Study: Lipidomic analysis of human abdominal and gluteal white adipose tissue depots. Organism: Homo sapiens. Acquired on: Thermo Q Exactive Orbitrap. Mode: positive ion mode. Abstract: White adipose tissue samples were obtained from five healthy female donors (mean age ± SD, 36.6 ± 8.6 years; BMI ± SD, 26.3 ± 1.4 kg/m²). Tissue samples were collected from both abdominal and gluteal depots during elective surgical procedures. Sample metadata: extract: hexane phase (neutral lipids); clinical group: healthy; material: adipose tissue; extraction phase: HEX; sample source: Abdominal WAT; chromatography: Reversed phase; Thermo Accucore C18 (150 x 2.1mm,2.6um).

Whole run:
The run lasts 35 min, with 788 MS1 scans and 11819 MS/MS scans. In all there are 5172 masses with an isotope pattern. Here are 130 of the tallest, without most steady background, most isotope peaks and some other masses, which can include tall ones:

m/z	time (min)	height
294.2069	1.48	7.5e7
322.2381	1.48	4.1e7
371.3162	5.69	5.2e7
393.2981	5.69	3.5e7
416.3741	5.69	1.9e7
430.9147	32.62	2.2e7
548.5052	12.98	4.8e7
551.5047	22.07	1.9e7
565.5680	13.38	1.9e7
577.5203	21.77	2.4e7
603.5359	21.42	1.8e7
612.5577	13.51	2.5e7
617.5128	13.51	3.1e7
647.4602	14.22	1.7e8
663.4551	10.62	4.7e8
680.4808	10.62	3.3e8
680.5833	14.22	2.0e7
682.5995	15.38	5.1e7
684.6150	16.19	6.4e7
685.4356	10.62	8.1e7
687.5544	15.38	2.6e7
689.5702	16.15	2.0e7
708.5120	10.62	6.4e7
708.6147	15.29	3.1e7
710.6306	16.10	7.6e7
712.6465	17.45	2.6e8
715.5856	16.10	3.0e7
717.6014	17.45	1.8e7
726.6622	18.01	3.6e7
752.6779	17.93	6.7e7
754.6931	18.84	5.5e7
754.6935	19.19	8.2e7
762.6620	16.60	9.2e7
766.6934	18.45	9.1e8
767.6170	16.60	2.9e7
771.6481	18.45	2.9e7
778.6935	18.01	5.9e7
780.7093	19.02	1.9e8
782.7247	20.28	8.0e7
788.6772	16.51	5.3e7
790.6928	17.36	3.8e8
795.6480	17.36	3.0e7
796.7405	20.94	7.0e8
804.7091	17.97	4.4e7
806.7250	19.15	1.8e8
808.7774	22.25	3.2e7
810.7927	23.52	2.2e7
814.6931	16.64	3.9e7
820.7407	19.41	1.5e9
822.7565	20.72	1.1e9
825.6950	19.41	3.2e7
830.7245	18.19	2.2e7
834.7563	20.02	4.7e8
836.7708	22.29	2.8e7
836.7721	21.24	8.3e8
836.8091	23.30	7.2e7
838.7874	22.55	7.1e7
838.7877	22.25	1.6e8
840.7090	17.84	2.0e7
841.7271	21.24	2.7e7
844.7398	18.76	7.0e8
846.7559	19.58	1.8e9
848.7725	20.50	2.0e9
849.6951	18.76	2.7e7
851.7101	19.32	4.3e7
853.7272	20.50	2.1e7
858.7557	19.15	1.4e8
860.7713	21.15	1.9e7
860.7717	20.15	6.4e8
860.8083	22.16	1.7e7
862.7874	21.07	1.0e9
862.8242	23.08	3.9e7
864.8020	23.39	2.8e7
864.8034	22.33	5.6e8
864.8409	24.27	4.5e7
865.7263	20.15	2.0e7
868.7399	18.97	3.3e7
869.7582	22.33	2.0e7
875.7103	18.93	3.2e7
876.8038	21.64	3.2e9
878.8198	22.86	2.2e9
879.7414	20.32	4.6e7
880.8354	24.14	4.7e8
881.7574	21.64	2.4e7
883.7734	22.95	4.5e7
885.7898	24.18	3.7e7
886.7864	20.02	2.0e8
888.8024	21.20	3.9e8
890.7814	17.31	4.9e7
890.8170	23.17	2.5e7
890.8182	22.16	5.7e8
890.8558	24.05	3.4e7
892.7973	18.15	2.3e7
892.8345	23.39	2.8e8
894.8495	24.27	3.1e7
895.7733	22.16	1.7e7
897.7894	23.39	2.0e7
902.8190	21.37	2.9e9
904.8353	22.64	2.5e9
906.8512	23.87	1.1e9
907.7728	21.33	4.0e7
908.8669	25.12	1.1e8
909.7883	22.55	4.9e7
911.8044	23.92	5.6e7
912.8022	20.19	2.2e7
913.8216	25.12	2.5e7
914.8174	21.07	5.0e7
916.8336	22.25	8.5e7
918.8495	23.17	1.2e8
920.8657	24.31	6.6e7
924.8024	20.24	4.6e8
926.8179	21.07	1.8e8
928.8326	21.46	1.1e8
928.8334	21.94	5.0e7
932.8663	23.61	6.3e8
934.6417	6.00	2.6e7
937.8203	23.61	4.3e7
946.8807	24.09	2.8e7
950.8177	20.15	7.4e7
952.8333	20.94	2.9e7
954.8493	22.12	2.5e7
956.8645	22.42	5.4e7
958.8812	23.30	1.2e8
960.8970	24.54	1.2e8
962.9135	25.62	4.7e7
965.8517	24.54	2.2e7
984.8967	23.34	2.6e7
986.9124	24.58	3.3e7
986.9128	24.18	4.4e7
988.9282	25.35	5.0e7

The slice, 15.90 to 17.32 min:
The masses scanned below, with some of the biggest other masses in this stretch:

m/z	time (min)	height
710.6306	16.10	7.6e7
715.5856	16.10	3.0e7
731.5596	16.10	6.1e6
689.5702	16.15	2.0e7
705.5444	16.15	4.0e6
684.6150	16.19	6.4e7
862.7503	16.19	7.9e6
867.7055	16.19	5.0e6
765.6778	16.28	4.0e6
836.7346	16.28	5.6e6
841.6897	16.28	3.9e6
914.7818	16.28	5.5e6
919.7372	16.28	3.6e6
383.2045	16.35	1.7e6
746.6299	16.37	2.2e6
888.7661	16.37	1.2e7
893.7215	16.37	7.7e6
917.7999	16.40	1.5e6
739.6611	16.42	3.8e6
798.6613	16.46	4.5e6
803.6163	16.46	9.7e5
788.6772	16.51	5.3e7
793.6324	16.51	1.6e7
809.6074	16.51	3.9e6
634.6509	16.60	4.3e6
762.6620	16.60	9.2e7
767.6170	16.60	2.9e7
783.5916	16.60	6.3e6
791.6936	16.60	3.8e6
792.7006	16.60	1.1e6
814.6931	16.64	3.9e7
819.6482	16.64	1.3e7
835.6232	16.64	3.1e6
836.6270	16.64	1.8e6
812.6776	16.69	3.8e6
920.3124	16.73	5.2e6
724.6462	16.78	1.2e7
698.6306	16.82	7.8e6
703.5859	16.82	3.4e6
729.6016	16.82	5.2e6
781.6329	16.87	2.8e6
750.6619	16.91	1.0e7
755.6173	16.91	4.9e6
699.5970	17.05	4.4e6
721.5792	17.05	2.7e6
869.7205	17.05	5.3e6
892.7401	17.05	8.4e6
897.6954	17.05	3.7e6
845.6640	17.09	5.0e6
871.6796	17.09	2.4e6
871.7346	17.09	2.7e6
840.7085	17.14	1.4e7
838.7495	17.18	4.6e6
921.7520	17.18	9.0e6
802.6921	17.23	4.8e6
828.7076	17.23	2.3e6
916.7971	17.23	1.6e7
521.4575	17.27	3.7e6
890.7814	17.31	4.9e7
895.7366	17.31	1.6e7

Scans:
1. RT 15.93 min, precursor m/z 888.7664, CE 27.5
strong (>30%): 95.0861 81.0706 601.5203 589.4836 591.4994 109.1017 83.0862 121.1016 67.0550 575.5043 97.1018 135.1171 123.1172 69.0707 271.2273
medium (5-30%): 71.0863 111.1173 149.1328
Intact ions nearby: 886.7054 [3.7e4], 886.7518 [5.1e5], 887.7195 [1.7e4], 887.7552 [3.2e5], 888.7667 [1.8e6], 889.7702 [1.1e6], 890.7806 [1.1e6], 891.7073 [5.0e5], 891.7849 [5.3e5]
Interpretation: Tentative composition C55H102NO7+.
Peaks:
  601.5203 C39H69O4+
  591.4994 C37H67O5+
  589.4836 C37H65O5+
  575.5043 C37H67O4+
  271.2273 C16H31O3+
  111.1173 C8H15+
  109.1017 C8H13+
  97.1018 C7H13+
  95.0861 C7H11+
  83.0862 C6H11+
  81.0706 C6H9+
  71.0863 C5H11+
  69.0707 C5H9+
  67.0550 C5H7+

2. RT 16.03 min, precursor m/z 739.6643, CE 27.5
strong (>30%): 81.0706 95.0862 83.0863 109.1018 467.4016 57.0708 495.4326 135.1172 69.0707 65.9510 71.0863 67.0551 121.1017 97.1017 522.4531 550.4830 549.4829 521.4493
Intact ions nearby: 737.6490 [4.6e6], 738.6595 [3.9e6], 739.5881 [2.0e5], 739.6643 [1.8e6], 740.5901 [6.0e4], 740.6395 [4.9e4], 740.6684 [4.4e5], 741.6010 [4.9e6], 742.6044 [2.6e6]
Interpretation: By mass alone: 109.1018 C8H13+, 97.1017 C7H13+, 95.0862 C7H11+, 83.0863 C6H11+, 81.0706 C6H9+, 71.0863 C5H11+, 69.0707 C5H9+, 67.0551 C5H7+.

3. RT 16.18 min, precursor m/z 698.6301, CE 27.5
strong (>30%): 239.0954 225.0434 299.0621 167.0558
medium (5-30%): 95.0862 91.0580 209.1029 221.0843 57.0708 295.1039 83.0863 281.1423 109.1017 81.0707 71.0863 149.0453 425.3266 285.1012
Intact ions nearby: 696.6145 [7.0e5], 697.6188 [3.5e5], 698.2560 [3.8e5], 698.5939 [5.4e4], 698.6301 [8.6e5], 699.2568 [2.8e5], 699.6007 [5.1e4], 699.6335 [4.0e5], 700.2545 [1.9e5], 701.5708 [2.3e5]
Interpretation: The ion is C42H84NO6+. This scan alone may not settle the call.

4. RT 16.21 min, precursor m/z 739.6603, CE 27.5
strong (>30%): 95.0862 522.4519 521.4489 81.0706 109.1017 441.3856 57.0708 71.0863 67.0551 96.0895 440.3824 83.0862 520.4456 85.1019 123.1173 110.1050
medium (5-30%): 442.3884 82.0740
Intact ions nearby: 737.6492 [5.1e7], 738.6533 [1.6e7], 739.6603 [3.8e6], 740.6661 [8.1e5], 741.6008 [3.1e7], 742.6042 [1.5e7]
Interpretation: Tentative composition C44H87N2O6+. Another ion of the same compound would help confirm this. (p = 0.81).
Peaks:
  109.1017 C8H13+
  95.0862 C7H11+
  85.1019 C6H13+
  83.0862 C6H11+
  81.0706 C6H9+
  71.0863 C5H11+
  67.0551 C5H7+
  57.0708 C4H9+

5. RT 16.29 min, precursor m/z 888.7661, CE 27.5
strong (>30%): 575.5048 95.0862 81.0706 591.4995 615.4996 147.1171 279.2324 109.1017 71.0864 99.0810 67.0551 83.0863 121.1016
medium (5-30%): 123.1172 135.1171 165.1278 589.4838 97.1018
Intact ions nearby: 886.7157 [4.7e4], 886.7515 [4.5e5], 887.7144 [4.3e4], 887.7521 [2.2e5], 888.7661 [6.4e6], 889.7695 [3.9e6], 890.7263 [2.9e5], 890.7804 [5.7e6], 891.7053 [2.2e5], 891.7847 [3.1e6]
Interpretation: Tentative composition C55H102NO7+.
Peaks:
  615.4996 C39H67O5+
  591.4995 C37H67O5+
  589.4838 C37H65O5+
  575.5048 C37H67O4+
  279.2324 C18H31O2+
  165.1278 C11H17O+
  147.1171 C11H15+
  109.1017 C8H13+
  99.0810 C6H11O+
  97.1018 C7H13+
  95.0862 C7H11+
  83.0863 C6H11+
  81.0706 C6H9+
  71.0864 C5H11+
  67.0551 C5H7+

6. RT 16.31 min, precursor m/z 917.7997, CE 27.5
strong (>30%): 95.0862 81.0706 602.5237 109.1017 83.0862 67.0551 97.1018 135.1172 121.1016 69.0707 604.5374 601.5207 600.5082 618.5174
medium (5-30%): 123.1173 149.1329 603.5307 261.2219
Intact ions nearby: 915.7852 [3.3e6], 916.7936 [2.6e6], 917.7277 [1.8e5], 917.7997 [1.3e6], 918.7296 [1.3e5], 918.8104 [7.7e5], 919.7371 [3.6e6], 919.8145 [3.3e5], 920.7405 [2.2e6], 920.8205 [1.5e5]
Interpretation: Tentative composition C57H106NO7+.

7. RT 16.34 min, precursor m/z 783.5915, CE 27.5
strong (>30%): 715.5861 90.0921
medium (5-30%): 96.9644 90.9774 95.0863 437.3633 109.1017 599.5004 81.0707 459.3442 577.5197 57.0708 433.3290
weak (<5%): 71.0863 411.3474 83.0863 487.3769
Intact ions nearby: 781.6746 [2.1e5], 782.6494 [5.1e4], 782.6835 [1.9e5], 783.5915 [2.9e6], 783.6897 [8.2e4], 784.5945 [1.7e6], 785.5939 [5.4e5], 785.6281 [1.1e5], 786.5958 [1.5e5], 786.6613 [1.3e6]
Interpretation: The ion is C47H84KO6+. Another ion of the same compound would help confirm this.

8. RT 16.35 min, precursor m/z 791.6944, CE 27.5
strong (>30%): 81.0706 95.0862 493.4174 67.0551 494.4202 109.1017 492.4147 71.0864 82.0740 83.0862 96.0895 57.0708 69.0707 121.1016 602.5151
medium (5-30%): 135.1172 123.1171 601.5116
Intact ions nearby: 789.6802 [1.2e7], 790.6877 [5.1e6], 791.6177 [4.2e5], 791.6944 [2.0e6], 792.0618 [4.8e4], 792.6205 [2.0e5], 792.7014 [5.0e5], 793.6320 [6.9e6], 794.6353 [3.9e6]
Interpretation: Tentative composition C49H92NO6+. The selected precursor is its M+1 isotope peak. (p = 0.71)

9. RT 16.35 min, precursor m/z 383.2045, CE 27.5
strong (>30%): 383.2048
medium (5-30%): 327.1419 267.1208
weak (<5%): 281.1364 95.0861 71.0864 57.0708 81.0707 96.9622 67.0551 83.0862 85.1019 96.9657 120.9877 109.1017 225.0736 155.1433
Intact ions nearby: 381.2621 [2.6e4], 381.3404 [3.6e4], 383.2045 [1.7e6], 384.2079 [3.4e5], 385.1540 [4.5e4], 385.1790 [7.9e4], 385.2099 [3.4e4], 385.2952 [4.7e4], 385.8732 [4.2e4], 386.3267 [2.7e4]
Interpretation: [M+Na]+ of C18H32O7, probably Tributyl citrate, CCCCOC(=O)CC(O)(CC(=O)OCCCC)C(=O)OCCCC. (p = 0.87). Likely class: Carboxylic acids and derivatives.
Ranked candidates for C18H32O7 [M+Na]+:
  Tributyl citrate, CCCCOC(=O)CC(O)(CC(=O)OCCCC)C(=O)OCCCC, p=0.87
  tris(2-methylpropyl) 2-hydroxypropane-1,2,3-tricarboxylate, CC(C)COC(=O)CC(O)(CC(=O)OCC(C)C)C(=O)OCC(C)C, p=0.06
  none of these, p=0.07
Peaks:
  383.2048 precursor
  327.1419 C14H24NaO7+
  281.1364 C13H22NaO5+
  267.1208 C12H20NaO5+
  225.0736 C9H14NaO5+
  155.1433 C10H19O+
  109.1017 C8H13+
  95.0861 C7H11+
  85.1019 C6H13+
  83.0862 C6H11+
  81.0707 C6H9+
  71.0864 C5H11+
  67.0551 C5H7+
  57.0708 C4H9+ (piece *CCCC)

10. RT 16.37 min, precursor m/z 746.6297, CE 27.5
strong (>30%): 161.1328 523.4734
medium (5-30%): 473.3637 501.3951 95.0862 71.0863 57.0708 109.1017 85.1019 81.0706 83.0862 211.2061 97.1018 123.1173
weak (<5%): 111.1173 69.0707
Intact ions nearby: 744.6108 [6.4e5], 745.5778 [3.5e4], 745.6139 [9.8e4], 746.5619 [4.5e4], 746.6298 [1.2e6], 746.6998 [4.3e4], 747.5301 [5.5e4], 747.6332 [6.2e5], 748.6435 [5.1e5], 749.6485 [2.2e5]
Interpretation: C46H84NO6+; most likely C46H80O6 as [M+NH4]+. No structure assigned. (p = 0.90). Likely class: Glycerolipids.
Ranked candidates for C46H80O6 [M+NH4]+:
  CCCCCCCCCCCCCCCC(=O)OCC(COC(=O)CCCCCCCCCCCCC)OC(=O)C(C)c1ccc(CC(C)C)cc1 (in silico), p=0.15
  CCCCCCCCCCCCCCCC(=O)OCC(COC(=O)C(C)c1ccc(CC(C)C)cc1)OC(=O)CCCCCCCCCCCCC (in silico), p=0.04
  none of these, p=0.81
Peaks:
  523.4734 C33H63O4+
  501.3951 C32H53O4+
  473.3637 C30H49O4+
  211.2061 C14H27O+
  161.1328 C12H17+
  111.1173 C8H15+
  109.1017 C8H13+
  97.1018 C7H13+
  95.0862 C7H11+
  85.1019 C6H13+
  83.0862 C6H11+
  81.0706 C6H9+
  71.0863 C5H11+
  69.0707 C5H9+
  57.0708 C4H9+

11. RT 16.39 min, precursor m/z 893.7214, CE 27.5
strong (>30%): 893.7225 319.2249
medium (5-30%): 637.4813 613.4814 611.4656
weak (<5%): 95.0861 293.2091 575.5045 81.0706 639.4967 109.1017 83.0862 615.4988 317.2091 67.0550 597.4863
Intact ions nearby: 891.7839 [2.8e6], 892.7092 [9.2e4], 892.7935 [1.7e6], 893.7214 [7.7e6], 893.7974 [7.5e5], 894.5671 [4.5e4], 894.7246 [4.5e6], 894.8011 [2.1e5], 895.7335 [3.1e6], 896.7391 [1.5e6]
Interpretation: Tentative composition C55H98NaO7+.
Peaks:
  893.7225 precursor
  639.4967 C39H68NaO5+
  637.4813 C39H66NaO5+
  615.4988 C37H68NaO5+
  613.4814 C37H66NaO5+
  611.4656 C37H64NaO5+
  597.4863 C37H66NaO4+
  319.2249 C18H32NaO3+
  317.2091 C18H30NaO3+
  293.2091 C16H30NaO3+
  109.1017 C8H13+
  95.0861 C7H11+
  83.0862 C6H11+
  81.0706 C6H9+
  67.0550 C5H7+

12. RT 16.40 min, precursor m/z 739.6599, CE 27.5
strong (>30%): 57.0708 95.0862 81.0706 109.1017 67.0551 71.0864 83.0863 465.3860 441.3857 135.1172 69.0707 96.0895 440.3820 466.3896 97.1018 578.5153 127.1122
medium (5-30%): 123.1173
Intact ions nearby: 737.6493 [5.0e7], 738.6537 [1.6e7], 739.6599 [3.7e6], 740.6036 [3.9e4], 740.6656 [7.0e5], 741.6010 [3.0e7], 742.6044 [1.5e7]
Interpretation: Tentative composition C44H87N2O6+. Another ion of the same compound would help confirm this. (p = 0.84).
Peaks:
  578.5153 C36H68NO4+
  127.1122 C8H15O+
  109.1017 C8H13+
  97.1018 C7H13+
  95.0862 C7H11+
  83.0863 C6H11+
  81.0706 C6H9+
  71.0864 C5H11+
  69.0707 C5H9+
  67.0551 C5H7+
  57.0708 C4H9+

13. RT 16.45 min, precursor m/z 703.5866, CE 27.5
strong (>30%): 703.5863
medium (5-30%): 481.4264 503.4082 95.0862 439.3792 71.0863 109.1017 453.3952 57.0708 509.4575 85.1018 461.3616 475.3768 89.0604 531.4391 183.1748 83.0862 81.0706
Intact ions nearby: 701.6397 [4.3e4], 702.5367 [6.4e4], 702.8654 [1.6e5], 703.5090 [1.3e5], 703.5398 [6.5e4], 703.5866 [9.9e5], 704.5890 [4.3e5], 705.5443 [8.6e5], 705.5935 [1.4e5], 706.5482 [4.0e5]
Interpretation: Tentative composition C42H80NaO6+.
Peaks:
  703.5863 precursor
  531.4391 C32H60NaO4+
  503.4082 C30H56NaO4+
  475.3768 C28H52NaO4+
  461.3616 C27H50NaO4+
  183.1748 C12H23O+
  109.1017 C8H13+
  95.0862 C7H11+
  85.1018 C6H13+
  83.0862 C6H11+
  81.0706 C6H9+
  71.0863 C5H11+
  57.0708 C4H9+

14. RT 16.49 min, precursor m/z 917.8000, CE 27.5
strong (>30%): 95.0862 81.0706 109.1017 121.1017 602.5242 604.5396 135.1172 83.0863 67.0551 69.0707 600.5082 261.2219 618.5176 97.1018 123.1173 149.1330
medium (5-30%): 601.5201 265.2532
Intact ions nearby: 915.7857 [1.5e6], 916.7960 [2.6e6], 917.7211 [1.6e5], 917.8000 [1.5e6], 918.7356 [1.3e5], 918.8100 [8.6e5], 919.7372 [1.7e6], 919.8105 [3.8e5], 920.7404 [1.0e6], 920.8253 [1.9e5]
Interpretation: Tentative composition C57H106NO7+.

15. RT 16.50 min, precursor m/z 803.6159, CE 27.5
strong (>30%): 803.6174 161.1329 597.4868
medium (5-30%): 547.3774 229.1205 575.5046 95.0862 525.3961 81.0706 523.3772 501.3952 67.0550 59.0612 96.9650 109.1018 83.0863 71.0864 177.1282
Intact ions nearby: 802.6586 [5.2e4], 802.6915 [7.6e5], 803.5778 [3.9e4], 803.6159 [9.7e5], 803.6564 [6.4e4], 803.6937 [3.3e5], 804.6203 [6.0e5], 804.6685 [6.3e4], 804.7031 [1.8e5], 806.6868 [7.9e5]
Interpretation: C50H84NaO6+; most likely C50H84O6 as [M+Na]+. No structure assigned. (p = 0.79). Likely class: Glycerolipids.
Peaks:
  803.6174 precursor
  597.4868 C37H66NaO4+
  547.3774 C34H52NaO4+
  523.3772 C32H52NaO4+
  229.1205 C13H18NaO2+
  177.1282 C12H17O+
  161.1329 C12H17+
  109.1018 C8H13+
  95.0862 C7H11+
  83.0863 C6H11+
  81.0706 C6H9+
  71.0864 C5H11+
  67.0550 C5H7+

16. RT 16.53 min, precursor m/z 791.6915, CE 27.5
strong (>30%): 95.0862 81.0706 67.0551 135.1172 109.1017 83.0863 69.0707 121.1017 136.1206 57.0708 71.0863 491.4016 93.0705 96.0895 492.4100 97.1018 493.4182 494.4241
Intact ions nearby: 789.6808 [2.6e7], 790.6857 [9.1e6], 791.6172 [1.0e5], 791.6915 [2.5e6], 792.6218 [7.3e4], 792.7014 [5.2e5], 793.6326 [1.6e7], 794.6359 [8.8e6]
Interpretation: Tentative composition C48H91N2O6+. Another ion of the same compound would help confirm this. (p = 0.75).
Peaks:
  494.4241 C30H56NO4+
  109.1017 C8H13+
  97.1018 C7H13+
  95.0862 C7H11+
  93.0705 C7H9+
  83.0863 C6H11+
  81.0706 C6H9+
  71.0863 C5H11+
  69.0707 C5H9+
  67.0551 C5H7+
  57.0708 C4H9+

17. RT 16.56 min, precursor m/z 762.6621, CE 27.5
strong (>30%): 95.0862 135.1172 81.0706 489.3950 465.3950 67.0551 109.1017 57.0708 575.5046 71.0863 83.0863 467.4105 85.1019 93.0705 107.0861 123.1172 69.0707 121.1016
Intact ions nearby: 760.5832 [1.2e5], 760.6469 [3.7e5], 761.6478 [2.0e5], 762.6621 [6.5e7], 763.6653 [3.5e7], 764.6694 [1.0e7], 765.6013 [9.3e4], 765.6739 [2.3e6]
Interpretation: This mass peaks at the same time as that of scan 7, and together they fit one molecule, C47H84O6, as [M+K]+ there and [M+NH4]+ here. Lipid: TG 44:3 (C47H84O6, [M+NH4]+).
Peaks:
  575.5046 C37H67O4+
  489.3950 C31H53O4+
  467.4105 C29H55O4+
  465.3950 C29H53O4+
  109.1017 C8H13+
  107.0861 C8H11+
  95.0862 C7H11+
  93.0705 C7H9+
  85.1019 C6H13+
  83.0863 C6H11+
  81.0706 C6H9+
  71.0863 C5H11+
  69.0707 C5H9+
  67.0551 C5H7+
  57.0708 C4H9+

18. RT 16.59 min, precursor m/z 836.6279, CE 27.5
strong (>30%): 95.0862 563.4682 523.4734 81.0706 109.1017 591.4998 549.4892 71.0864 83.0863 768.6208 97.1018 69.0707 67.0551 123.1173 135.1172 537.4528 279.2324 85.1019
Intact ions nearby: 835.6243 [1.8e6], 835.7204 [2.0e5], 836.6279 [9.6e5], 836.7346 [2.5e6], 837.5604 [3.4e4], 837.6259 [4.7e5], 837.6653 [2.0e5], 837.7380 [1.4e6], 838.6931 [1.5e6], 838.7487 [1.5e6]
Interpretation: By mass alone: 109.1017 C8H13+, 97.1018 C7H13+, 95.0862 C7H11+, 85.1019 C6H13+, 83.0863 C6H11+, 81.0706 C6H9+, 71.0864 C5H11+, 69.0707 C5H9+, 67.0551 C5H7+. The spectrum may be mixed.

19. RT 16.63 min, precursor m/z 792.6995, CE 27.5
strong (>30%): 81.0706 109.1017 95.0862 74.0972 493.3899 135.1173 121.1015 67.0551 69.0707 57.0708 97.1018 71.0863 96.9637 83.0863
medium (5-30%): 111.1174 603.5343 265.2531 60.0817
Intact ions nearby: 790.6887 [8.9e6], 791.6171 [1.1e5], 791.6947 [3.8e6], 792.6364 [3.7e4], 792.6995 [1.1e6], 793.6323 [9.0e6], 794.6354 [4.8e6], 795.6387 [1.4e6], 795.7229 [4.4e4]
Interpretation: By mass alone: 111.1174 C8H15+, 109.1017 C8H13+, 97.1018 C7H13+, 95.0862 C7H11+, 83.0863 C6H11+, 81.0706 C6H9+, 74.0972 C4H12N+, 71.0863 C5H11+, 69.0707 C5H9+, 67.0551 C5H7+, 60.0817 C3H10N+.

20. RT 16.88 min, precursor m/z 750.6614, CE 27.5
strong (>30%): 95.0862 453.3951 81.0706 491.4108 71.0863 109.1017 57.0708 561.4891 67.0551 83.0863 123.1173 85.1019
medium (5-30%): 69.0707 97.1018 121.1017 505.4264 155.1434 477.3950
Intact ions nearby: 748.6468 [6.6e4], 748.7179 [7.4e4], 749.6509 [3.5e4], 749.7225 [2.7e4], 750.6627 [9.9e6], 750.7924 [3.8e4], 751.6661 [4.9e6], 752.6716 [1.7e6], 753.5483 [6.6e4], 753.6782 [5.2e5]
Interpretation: Level 3: TG 43:2 | C46H84O6 | [M+NH4]+. Sum composition; the individual chains are not resolved.
Peaks:
  561.4891 C36H65O4+
  505.4264 C32H57O4+
  491.4108 C31H55O4+
  477.3950 C30H53O4+
  453.3951 C28H53O4+
  155.1434 C10H19O+
  109.1017 C8H13+
  97.1018 C7H13+
  95.0862 C7H11+
  85.1019 C6H13+
  83.0863 C6H11+
  81.0706 C6H9+
  71.0863 C5H11+
  69.0707 C5H9+
  67.0551 C5H7+
  57.0708 C4H9+

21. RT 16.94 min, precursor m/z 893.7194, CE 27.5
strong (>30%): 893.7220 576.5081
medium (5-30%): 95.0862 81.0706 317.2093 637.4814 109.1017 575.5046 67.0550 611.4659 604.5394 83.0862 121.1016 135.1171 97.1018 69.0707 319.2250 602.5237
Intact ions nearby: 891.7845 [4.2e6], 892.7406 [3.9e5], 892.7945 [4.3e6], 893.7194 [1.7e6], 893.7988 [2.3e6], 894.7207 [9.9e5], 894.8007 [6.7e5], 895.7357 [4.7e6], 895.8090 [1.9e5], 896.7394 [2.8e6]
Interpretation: Tentative composition C55H98NaO7+. (p = 0.70) The spectrum may be mixed.
Peaks:
  893.7220 precursor
  637.4814 C39H66NaO5+
  611.4659 C37H64NaO5+
  319.2250 C18H32NaO3+
  317.2093 C18H30NaO3+
  109.1017 C8H13+
  97.1018 C7H13+
  95.0862 C7H11+
  83.0862 C6H11+
  81.0706 C6H9+
  69.0707 C5H9+
  67.0550 C5H7+

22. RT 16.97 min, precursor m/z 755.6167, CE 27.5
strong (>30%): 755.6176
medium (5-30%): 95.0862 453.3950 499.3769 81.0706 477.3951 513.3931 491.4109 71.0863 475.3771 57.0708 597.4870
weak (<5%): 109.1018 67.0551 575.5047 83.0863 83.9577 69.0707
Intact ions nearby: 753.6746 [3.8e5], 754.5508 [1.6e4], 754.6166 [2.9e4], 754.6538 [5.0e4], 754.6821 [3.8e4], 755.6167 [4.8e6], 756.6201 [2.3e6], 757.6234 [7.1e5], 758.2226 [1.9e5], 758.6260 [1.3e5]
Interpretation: Comes out with scan 20, and the two masses fit one molecule, C46H84O6, as [M+NH4]+ there and [M+Na]+ here. So this ion is probably C46H84NaO6+.
Peaks:
  755.6176 precursor
  597.4870 C37H66NaO4+
  513.3931 C31H54NaO4+
  499.3769 C30H52NaO4+
  475.3771 C28H52NaO4+
  109.1018 C8H13+
  95.0862 C7H11+
  83.0863 C6H11+
  81.0706 C6H9+
  71.0863 C5H11+
  69.0707 C5H9+
  67.0551 C5H7+
  57.0708 C4H9+

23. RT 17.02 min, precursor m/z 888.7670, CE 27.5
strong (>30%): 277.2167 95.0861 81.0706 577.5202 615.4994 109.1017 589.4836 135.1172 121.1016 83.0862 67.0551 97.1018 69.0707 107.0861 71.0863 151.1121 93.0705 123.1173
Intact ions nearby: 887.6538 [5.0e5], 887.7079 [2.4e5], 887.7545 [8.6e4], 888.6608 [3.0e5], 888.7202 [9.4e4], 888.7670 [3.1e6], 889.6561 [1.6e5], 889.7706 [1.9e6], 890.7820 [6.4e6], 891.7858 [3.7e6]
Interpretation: The ion is C55H102NO7+. (p = 0.92). Likely class: Glycerolipids.
Peaks:
  615.4994 C39H67O5+
  589.4836 C37H65O5+
  577.5202 C37H69O4+
  277.2167 C18H29O2+
  151.1121 C10H15O+
  109.1017 C8H13+
  107.0861 C8H11+
  97.1018 C7H13+
  95.0861 C7H11+
  93.0705 C7H9+
  83.0862 C6H11+
  81.0706 C6H9+
  71.0863 C5H11+
  69.0707 C5H9+
  67.0551 C5H7+

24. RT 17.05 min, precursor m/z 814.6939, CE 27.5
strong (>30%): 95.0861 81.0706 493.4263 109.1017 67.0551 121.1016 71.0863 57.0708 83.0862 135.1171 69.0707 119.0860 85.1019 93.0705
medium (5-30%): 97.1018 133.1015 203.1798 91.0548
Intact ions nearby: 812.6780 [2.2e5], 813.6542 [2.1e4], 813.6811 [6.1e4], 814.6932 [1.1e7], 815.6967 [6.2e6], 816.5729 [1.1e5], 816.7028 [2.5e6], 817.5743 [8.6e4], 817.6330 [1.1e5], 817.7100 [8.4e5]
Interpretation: C51H92NO6+; most likely C51H88O6 as [M+NH4]+. No structure assigned. (p = 0.98). Likely class: Glycerolipids.
Peaks:
  493.4263 C31H57O4+
  203.1798 C15H23+
  133.1015 C10H13+
  119.0860 C9H11+
  109.1017 C8H13+
  97.1018 C7H13+
  95.0861 C7H11+
  93.0705 C7H9+
  91.0548 C7H7+
  85.1019 C6H13+
  83.0862 C6H11+
  81.0706 C6H9+
  71.0863 C5H11+
  69.0707 C5H9+
  67.0551 C5H7+
  57.0708 C4H9+

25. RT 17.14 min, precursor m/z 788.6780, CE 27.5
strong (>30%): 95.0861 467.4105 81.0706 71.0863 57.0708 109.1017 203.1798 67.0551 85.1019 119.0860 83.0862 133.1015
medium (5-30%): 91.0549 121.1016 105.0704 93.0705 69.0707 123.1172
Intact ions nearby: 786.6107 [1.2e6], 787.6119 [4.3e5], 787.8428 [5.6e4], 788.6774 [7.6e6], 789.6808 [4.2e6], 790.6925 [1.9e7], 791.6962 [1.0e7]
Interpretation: C49H90NO6+; most likely C49H86O6 as [M+NH4]+. No structure assigned. (p = 0.97). Likely class: Glycerolipids.
Peaks:
  467.4105 C29H55O4+
  203.1798 C15H23+
  133.1015 C10H13+
  119.0860 C9H11+
  109.1017 C8H13+
  105.0704 C8H9+
  95.0861 C7H11+
  93.0705 C7H9+
  91.0549 C7H7+
  85.1019 C6H13+
  83.0862 C6H11+
  81.0706 C6H9+
  71.0863 C5H11+
  69.0707 C5H9+
  67.0551 C5H7+
  57.0708 C4H9+

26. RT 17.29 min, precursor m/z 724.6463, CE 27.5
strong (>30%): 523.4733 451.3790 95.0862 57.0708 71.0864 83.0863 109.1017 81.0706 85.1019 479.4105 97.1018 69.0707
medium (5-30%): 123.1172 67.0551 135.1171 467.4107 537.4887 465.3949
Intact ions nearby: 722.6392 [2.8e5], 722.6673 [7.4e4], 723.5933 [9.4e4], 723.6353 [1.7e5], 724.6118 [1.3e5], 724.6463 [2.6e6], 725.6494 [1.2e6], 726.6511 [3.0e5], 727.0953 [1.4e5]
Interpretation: Lipid: TG 41:1 (C44H82O6, [M+NH4]+).
Peaks:
  537.4887 C34H65O4+
  523.4733 C33H63O4+
  479.4105 C30H55O4+
  467.4107 C29H55O4+
  465.3949 C29H53O4+
  451.3790 C28H51O4+
  109.1017 C8H13+
  97.1018 C7H13+
  95.0862 C7H11+
  85.1019 C6H13+
  83.0863 C6H11+
  81.0706 C6H9+
  71.0864 C5H11+
  69.0707 C5H9+
  67.0551 C5H7+
  57.0708 C4H9+

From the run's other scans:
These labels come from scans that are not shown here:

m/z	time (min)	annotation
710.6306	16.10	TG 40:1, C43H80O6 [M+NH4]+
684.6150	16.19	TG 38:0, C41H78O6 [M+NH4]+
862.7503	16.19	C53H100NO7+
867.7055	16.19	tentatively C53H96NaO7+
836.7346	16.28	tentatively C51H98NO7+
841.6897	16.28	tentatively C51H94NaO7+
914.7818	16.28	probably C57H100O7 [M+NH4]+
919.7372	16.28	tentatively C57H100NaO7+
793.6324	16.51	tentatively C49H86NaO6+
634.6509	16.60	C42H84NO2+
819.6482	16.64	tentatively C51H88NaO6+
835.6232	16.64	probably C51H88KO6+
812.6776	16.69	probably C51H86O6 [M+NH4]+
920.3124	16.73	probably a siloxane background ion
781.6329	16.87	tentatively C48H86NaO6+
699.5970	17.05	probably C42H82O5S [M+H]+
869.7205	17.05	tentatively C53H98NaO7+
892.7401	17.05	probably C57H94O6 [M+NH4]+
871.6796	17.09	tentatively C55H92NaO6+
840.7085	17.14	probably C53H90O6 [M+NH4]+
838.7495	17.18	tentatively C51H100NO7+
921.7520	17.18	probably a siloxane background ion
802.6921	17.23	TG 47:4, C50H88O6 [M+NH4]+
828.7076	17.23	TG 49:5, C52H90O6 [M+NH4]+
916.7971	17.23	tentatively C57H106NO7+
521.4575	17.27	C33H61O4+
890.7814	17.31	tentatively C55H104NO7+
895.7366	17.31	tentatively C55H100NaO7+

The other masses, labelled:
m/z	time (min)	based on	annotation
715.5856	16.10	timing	probably [M+Na]+ of the molecule that gives 710.6306 (TG 40:1)
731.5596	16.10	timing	probably [M+K]+ of the molecule that gives 710.6306 (TG 40:1)
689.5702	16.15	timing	probably [M+Na]+ of the molecule that gives 684.6150 (TG 38:0)
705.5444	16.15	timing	probably [M+K]+ of the molecule that gives 684.6150 (TG 38:0)
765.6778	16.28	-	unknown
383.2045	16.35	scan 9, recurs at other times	likely Tributyl citrate, C18H32O7 [M+Na]+, usually a lab contaminant (perhaps background, or a peak's tail)
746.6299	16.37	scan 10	probably C46H80O6 [M+NH4]+
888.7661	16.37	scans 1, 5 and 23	tentatively C55H102NO7+
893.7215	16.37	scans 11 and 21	tentatively C55H98NaO7+
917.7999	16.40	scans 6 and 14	perhaps an isotope peak of C57H106NO7+
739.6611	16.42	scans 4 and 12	tentatively C44H87N2O6+
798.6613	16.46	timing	probably [M+NH4]+ of the molecule that gives 803.6163 (C50H84O6)
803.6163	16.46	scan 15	probably C50H84O6 [M+Na]+
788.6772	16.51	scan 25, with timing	probably [M+NH4]+ of the molecule that gives 793.6324 (tentatively C49H86O6)
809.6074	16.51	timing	probably [M+K]+ of the molecule that gives 793.6324 (tentatively C49H86O6)
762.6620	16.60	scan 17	TG 44:3, C47H84O6 [M+NH4]+
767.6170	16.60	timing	probably [M+Na]+ of the molecule that gives 762.6620 (TG 44:3)
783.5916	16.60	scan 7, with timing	probably [M+K]+ of the molecule that gives 762.6620 (TG 44:3)
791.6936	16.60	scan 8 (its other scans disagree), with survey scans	probably an isotope peak of 788.6772
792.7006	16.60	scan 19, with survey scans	probably an isotope peak of 788.6772
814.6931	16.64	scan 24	probably C51H88O6 [M+NH4]+
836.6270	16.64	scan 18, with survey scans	probably an isotope peak of 835.6232
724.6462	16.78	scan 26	TG 41:1, C44H82O6 [M+NH4]+
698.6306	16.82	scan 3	probably C42H84NO6+
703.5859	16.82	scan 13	tentatively C42H80NaO6+
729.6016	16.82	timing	probably [M+Na]+ of the molecule that gives 724.6462 (TG 41:1)
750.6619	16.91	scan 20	TG 43:2, C46H84O6 [M+NH4]+
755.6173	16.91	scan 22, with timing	probably [M+Na]+ of the molecule that gives 750.6619 (TG 43:2)
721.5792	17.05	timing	probably [M+Na]+ of the molecule that gives 699.5970 (C42H82O5S)
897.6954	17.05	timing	probably [M+Na]+ of the molecule that gives 892.7401 (C57H94O6)
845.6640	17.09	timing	probably [M+Na]+ of the molecule that gives 840.7085 (C53H90O6)
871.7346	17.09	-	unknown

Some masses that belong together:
- At 16.10 min, 3 masses probably come from one molecule, TG 40:1 (C43H80O6): 710.6306 [M+NH4]+, 715.5856 [M+Na]+ and 731.5596 [M+K]+.
- At 16.19 min, 3 masses probably come from one molecule, TG 38:0 (C41H78O6): 684.6150 [M+NH4]+, 689.5702 [M+Na]+ and 705.5444 [M+K]+.
- At 16.46 min, 2 masses probably come from one molecule, C50H84O6: 803.6163 [M+Na]+ and 798.6613 [M+NH4]+.
- At 16.51 min, 3 masses probably come from one molecule, C49H86O6: 793.6324 [M+Na]+, 788.6772 [M+NH4]+ and 809.6074 [M+K]+.
- At 16.60 min, 3 masses probably come from one molecule, TG 44:3 (C47H84O6): 762.6620 [M+NH4]+, 767.6170 [M+Na]+ and 783.5916 [M+K]+.
- At 16.78 min, 2 masses probably come from one molecule, TG 41:1 (C44H82O6): 724.6462 [M+NH4]+ and 729.6016 [M+Na]+.
- At 16.91 min, 2 masses probably come from one molecule, TG 43:2 (C46H84O6): 750.6619 [M+NH4]+ and 755.6173 [M+Na]+.
- At 17.05 min, 2 masses probably come from one molecule, C57H94O6: 892.7401 [M+NH4]+ and 897.6954 [M+Na]+.
- At 17.05 min, 2 masses probably come from one molecule, C42H82O5S: 699.5970 [M+H]+ and 721.5792 [M+Na]+.
- At 17.14 min, 2 masses probably come from one molecule, C53H90O6: 840.7085 [M+NH4]+ and 845.6640 [M+Na]+.